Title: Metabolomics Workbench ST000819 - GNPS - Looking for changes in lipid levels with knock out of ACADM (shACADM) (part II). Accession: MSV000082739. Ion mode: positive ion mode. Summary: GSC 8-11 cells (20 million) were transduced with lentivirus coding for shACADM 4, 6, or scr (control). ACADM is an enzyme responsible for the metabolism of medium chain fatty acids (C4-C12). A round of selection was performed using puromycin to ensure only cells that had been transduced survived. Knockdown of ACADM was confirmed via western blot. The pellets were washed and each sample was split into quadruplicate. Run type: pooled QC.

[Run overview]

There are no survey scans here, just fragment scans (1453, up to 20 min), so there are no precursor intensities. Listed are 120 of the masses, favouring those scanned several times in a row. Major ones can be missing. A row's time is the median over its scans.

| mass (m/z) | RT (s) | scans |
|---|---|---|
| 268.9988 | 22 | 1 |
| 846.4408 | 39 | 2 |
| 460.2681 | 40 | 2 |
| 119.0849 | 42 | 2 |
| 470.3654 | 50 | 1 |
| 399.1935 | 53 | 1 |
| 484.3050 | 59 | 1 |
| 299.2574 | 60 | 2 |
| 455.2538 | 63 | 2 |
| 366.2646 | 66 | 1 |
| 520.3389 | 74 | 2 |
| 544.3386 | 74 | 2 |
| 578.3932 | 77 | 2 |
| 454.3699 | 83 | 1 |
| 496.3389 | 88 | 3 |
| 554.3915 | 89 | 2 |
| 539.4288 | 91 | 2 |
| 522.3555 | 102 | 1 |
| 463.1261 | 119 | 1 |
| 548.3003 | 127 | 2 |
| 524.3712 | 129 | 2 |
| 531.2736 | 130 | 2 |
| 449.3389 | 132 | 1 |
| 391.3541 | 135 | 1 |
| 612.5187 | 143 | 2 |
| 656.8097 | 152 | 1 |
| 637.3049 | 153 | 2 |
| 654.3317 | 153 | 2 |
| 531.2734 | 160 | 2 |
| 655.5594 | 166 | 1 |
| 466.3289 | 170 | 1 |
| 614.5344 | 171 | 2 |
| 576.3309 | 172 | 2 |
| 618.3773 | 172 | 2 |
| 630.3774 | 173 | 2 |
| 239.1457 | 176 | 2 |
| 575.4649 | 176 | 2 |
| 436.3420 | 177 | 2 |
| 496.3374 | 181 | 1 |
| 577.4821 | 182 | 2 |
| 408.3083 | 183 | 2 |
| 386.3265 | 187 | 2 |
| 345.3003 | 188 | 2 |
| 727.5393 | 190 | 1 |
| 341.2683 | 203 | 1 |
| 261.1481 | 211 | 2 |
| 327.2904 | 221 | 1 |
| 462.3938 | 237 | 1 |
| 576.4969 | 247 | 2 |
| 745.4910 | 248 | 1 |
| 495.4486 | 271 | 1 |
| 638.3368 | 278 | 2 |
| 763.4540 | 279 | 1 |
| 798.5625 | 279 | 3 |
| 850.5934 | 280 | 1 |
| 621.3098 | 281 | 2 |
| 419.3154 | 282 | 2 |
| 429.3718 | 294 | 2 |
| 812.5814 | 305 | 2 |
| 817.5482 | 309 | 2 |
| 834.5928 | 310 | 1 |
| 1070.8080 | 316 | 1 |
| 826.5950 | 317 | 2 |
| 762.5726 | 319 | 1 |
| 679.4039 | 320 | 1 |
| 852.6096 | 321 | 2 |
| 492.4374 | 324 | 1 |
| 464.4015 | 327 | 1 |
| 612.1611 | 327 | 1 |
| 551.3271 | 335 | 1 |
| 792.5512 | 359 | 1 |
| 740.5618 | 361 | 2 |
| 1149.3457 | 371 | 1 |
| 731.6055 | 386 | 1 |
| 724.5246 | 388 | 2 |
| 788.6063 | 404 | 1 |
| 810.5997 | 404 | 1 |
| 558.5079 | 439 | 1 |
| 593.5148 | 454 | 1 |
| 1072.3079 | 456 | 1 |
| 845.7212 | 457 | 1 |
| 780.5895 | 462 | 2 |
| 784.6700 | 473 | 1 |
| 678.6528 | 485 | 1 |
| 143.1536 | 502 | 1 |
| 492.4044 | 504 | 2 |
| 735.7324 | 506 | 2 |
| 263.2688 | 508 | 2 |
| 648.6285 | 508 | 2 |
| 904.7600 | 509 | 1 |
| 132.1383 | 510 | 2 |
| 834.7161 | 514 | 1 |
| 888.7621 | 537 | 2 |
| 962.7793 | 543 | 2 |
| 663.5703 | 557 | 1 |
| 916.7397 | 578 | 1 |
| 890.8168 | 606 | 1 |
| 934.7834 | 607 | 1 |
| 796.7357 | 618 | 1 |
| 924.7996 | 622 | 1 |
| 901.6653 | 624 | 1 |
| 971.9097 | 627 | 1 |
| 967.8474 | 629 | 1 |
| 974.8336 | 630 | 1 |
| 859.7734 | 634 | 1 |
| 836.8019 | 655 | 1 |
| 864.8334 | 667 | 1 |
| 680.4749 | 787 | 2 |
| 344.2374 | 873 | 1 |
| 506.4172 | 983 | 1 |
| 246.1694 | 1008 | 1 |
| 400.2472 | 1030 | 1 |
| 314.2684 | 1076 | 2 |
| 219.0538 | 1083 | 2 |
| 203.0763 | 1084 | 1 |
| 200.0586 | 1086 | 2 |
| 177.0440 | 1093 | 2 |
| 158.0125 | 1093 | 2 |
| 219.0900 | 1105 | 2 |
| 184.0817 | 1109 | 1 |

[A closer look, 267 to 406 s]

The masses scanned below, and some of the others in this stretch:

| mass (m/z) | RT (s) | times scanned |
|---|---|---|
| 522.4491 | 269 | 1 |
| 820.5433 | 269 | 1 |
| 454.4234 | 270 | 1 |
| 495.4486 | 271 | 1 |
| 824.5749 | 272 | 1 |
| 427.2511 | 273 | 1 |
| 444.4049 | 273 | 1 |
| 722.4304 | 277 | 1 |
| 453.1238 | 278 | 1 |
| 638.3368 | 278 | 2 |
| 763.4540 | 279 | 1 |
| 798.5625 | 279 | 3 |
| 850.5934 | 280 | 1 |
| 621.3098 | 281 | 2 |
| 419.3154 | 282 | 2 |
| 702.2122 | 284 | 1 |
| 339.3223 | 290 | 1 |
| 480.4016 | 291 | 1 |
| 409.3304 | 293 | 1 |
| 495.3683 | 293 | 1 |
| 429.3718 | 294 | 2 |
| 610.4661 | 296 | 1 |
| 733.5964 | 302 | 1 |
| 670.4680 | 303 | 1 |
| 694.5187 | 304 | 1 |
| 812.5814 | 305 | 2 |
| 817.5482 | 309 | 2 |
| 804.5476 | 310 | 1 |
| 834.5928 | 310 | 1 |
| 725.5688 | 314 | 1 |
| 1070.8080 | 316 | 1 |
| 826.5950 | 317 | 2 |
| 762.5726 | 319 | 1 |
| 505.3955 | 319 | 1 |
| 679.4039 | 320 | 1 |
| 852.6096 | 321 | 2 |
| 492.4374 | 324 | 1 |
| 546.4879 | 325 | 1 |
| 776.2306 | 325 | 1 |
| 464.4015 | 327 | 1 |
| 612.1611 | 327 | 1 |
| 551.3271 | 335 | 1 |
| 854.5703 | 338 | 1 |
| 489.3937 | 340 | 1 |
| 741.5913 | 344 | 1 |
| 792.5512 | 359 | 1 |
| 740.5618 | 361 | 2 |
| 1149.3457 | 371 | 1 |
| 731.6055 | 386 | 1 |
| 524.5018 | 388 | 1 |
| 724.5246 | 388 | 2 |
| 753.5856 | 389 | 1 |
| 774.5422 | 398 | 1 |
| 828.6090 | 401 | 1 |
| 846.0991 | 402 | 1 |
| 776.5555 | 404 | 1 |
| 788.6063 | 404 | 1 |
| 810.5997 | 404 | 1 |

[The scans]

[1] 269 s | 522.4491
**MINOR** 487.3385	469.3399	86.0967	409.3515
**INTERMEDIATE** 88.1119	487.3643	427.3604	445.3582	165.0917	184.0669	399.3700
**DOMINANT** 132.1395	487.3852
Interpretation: By mass alone: 165.0917 C10H13O2+, 88.1119 C5H14N+.

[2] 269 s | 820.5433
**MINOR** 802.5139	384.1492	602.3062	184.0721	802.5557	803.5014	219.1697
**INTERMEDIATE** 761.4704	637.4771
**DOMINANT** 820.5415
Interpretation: C44H80NNaO9P+; most likely C44H80NO9P as [M+Na]+. No structure assigned. Estimated probability 0.90.
Peak formulas, by exact mass:
  761.4704 = C41H71NaO9P+ (loss of C3H9N)
  820.5415 = precursor

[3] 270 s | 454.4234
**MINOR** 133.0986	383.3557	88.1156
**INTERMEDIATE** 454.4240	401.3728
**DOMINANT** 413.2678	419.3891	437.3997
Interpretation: C28H56NO3+; most likely C28H52O3 as [M+NH4]+. No structure assigned. Estimated probability 0.97.
Peak formulas, by exact mass:
  419.3891 = C28H51O2+ (loss of H2O + NH3)
  437.3997 = C28H53O3+ (loss of NH3)
  454.4240 = precursor

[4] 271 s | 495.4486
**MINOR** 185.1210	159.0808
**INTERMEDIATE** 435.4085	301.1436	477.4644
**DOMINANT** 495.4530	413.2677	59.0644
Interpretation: Tentative composition C30H59N2O3+. This ion alone may not settle the call.

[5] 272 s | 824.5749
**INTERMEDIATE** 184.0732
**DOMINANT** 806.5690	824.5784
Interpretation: Likely the lipid PC 38:5;O (C46H82NO9P, [M+H]+). This ion alone may not settle the call. Estimated probability 0.87.
Peak formulas, by exact mass:
  184.0732 = C5H15NO4P+
  806.5690 = C46H81NO8P+ (loss of H2O)
  824.5784 = precursor

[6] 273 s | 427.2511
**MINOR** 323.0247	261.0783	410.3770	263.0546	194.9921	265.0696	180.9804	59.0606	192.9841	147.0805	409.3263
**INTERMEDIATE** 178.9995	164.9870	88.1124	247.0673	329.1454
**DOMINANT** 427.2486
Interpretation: By mass alone: 88.1124 C5H14N+, 59.0606 C2H7N2+.

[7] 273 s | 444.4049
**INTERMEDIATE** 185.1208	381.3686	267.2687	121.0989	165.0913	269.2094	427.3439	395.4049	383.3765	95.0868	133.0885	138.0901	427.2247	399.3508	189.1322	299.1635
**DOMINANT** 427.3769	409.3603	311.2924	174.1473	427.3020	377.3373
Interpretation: Unknown.

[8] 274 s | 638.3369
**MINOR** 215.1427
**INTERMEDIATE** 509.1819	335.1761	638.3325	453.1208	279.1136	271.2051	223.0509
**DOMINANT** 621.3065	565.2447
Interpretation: Tentative composition C33H54NO7P2+.

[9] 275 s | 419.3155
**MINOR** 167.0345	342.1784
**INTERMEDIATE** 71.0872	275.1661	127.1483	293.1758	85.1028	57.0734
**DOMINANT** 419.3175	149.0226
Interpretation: Tentative composition C26H43O4+. The call may need more than this one scan. Estimated probability 0.70.
Peak formulas, by exact mass:
  127.1483 = C9H19+
  149.0226 = C8H5O3+
  167.0345 = C8H7O4+
  293.1758 = C17H25O4+ (loss of C9H18)
  419.3175 = precursor

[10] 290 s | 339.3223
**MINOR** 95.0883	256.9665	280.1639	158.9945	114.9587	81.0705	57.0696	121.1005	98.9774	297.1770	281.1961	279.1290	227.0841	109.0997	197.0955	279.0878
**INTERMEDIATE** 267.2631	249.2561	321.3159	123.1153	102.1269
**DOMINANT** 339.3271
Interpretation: By mass alone: 121.1005 C9H13+, 102.1269 C6H16N+, 81.0705 C6H9+, 57.0696 C4H9+.

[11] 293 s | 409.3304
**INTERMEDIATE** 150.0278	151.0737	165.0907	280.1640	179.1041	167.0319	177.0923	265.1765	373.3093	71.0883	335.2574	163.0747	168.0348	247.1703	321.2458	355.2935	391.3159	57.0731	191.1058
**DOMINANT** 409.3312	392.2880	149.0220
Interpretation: Mass differences fit 2 H2O to 373.3093.

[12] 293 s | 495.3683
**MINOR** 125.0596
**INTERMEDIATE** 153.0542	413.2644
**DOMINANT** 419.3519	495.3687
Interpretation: Candidate ion formulas, none certain: C29H51O6+ 0.85. Top candidate: [M+H]+ of C29H50O6. If C29H51O6+: fragments: 419.3519 C27H47O3+, 153.0542 C8H9O3+, 125.0596 C7H9O2+.

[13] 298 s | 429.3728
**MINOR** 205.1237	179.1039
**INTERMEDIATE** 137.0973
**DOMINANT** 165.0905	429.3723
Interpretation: The ion is C29H49O2+. Estimated probability 0.96. Class: Prenol lipids. A better scan would help confirm this.
Peak formulas, by exact mass:
  165.0905 = C10H13O2+
  429.3723 = precursor
Ranked candidates for C29H48O2 [M+H]+:
  Cc1c(C)c2c(c(C)c1O)CCC(C)(C=CCC(C)CCCC(C)CCCC(C)C)O2 (23%)
  none of these (77%)

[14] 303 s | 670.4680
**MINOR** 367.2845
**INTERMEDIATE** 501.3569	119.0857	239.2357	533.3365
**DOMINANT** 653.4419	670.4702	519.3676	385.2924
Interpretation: Tentative composition C40H64NO7+. Estimated probability 0.62.
Peak formulas, by exact mass:
  119.0857 = C9H11+
  239.2357 = C16H31O+
  367.2845 = C22H39O4+
  501.3569 = C31H49O5+ (loss of C9H15NO2)
  519.3676 = C31H51O6+ (loss of C9H13NO)
  653.4419 = C40H61O7+ (loss of NH3)
  670.4702 = precursor

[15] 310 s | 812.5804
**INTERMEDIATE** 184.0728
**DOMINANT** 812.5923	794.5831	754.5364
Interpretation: Tentative composition C45H83NO9P+.

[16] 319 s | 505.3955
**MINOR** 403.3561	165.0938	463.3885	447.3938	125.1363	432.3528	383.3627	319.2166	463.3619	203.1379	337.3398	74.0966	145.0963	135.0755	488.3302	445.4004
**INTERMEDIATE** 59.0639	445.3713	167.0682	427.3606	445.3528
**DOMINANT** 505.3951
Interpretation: By mass alone: 145.0963 C6H13N2O2+, 74.0966 C4H12N+.

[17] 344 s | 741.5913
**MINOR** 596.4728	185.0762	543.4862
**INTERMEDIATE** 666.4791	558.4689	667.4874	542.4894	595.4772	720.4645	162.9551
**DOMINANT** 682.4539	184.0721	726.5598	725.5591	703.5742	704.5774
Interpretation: Tentative composition C40H83N2NaO6P+.

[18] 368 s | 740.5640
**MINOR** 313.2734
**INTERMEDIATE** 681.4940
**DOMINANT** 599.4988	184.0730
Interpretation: Candidate ion formulas, none certain: C40H79NNaO9+ 0.41.

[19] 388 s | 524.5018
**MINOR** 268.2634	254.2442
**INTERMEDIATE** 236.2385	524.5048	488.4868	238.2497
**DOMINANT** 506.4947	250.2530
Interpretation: Tentatively the lipid Cer 33:1;O2 (C33H65NO3, [M+H]+). Estimated probability 0.52.
Peak formulas, by exact mass:
  236.2385 = C16H30N+
  250.2530 = C17H32N+
  268.2634 = C17H34NO+
  506.4947 = C33H64NO2+ (loss of H2O)
  524.5048 = precursor

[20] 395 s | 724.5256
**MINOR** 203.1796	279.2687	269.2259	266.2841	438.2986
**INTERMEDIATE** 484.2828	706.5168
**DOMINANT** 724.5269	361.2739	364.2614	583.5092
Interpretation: Tentatively the lipid PE O-36:5 (C41H74NO7P, [M+H]+). Estimated probability 0.59.
Peak formulas, by exact mass:
  203.1796 = C15H23+
  266.2841 = C18H36N+
  269.2259 = C20H29+
  279.2687 = C19H35O+
  361.2739 = C23H37O3+
  364.2614 = C18H39NO4P+
  484.2828 = C25H43NO6P+
  583.5092 = C39H67O3+ (loss of C2H8NO4P)
  706.5168 = C41H73NO6P+ (loss of H2O)
  724.5269 = precursor

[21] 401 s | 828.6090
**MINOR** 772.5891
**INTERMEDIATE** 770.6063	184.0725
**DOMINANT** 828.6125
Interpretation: Tentative composition C46H87NO9P+. This ion alone may not settle the call. Estimated probability 0.68.
Peak formulas, by exact mass:
  184.0725 = C5H15NO4P+
  770.6063 = C44H85NO7P+ (loss of C2H2O2)
  772.5891 = C43H83NO8P+ (loss of C3H4O)
  828.6125 = precursor

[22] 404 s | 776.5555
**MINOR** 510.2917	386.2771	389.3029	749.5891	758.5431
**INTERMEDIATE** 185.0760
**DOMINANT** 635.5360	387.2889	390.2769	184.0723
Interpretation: The ion is C45H79NO7P+. Estimated probability 0.99. Class: Glycerophospholipids.
Peak formulas, by exact mass:
  184.0723 = C5H15NO4P+
  387.2889 = C25H39O3+
  390.2769 = C20H41NO4P+

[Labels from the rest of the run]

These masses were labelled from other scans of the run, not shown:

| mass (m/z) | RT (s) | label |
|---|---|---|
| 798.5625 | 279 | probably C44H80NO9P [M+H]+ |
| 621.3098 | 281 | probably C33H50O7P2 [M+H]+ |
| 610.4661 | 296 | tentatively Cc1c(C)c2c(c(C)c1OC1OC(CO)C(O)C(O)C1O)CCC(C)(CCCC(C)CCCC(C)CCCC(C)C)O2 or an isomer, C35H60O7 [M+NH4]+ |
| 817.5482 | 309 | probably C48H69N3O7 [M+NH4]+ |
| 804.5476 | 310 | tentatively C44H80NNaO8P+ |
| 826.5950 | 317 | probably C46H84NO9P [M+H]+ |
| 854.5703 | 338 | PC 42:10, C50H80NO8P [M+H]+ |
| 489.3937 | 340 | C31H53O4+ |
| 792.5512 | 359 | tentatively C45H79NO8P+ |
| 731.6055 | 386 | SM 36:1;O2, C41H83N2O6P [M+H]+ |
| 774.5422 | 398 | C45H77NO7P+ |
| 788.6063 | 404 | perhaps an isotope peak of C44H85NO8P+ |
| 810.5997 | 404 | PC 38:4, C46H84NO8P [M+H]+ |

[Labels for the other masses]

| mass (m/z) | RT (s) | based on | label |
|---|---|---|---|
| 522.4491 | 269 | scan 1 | unknown |
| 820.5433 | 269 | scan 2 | probably C44H80NO9P [M+Na]+ |
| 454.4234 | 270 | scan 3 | probably C28H52O3 [M+NH4]+ |
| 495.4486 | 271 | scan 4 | tentatively C30H59N2O3+ |
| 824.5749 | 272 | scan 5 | likely PC 38:5;O, C46H82NO9P [M+H]+ |
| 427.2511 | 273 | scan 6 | unknown |
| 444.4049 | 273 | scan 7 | unknown |
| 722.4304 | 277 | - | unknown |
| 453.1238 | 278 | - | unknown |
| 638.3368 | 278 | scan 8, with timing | probably [M+NH4]+ of the molecule that gives 621.3098 (C33H50O7P2) |
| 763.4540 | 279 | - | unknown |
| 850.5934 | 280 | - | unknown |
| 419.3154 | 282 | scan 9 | tentatively C26H43O4+ |
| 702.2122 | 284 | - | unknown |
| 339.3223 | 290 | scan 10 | unknown |
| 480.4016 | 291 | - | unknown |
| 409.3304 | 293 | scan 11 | unknown |
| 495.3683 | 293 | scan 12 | unknown |
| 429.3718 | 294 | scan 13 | probably C29H49O2+ |
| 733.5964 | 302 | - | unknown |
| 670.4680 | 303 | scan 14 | tentatively C40H64NO7+ |
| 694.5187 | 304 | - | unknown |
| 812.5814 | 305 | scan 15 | tentatively C45H83NO9P+ |
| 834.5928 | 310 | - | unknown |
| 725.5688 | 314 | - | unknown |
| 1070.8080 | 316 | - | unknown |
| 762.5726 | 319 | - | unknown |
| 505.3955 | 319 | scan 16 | unknown |
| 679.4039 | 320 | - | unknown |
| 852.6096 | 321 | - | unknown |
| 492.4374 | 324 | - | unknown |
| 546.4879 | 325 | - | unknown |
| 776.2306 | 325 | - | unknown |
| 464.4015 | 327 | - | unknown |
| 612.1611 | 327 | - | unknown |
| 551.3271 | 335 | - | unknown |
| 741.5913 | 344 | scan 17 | tentatively C40H83N2NaO6P+ |
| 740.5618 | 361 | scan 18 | unknown |
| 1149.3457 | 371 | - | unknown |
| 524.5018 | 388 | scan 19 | tentatively Cer 33:1;O2, C33H65NO3 [M+H]+ |
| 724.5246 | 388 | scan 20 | tentatively PE O-36:5, C41H74NO7P [M+H]+ |
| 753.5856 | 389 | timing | probably [M+Na]+ of the molecule that gives 731.6055 (SM 36:1;O2) |
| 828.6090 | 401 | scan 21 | tentatively C46H87NO9P+ |
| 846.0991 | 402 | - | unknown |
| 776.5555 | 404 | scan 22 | C45H79NO7P+ |

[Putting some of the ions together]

- At 281 s, 2 masses probably come from one molecule, C33H50O7P2: 621.3098 [M+H]+ and 638.3368 [M+NH4]+.
- At 386 s, 2 masses probably come from one molecule, SM 36:1;O2 (C41H83N2O6P): 731.6055 [M+H]+ and 753.5856 [M+Na]+.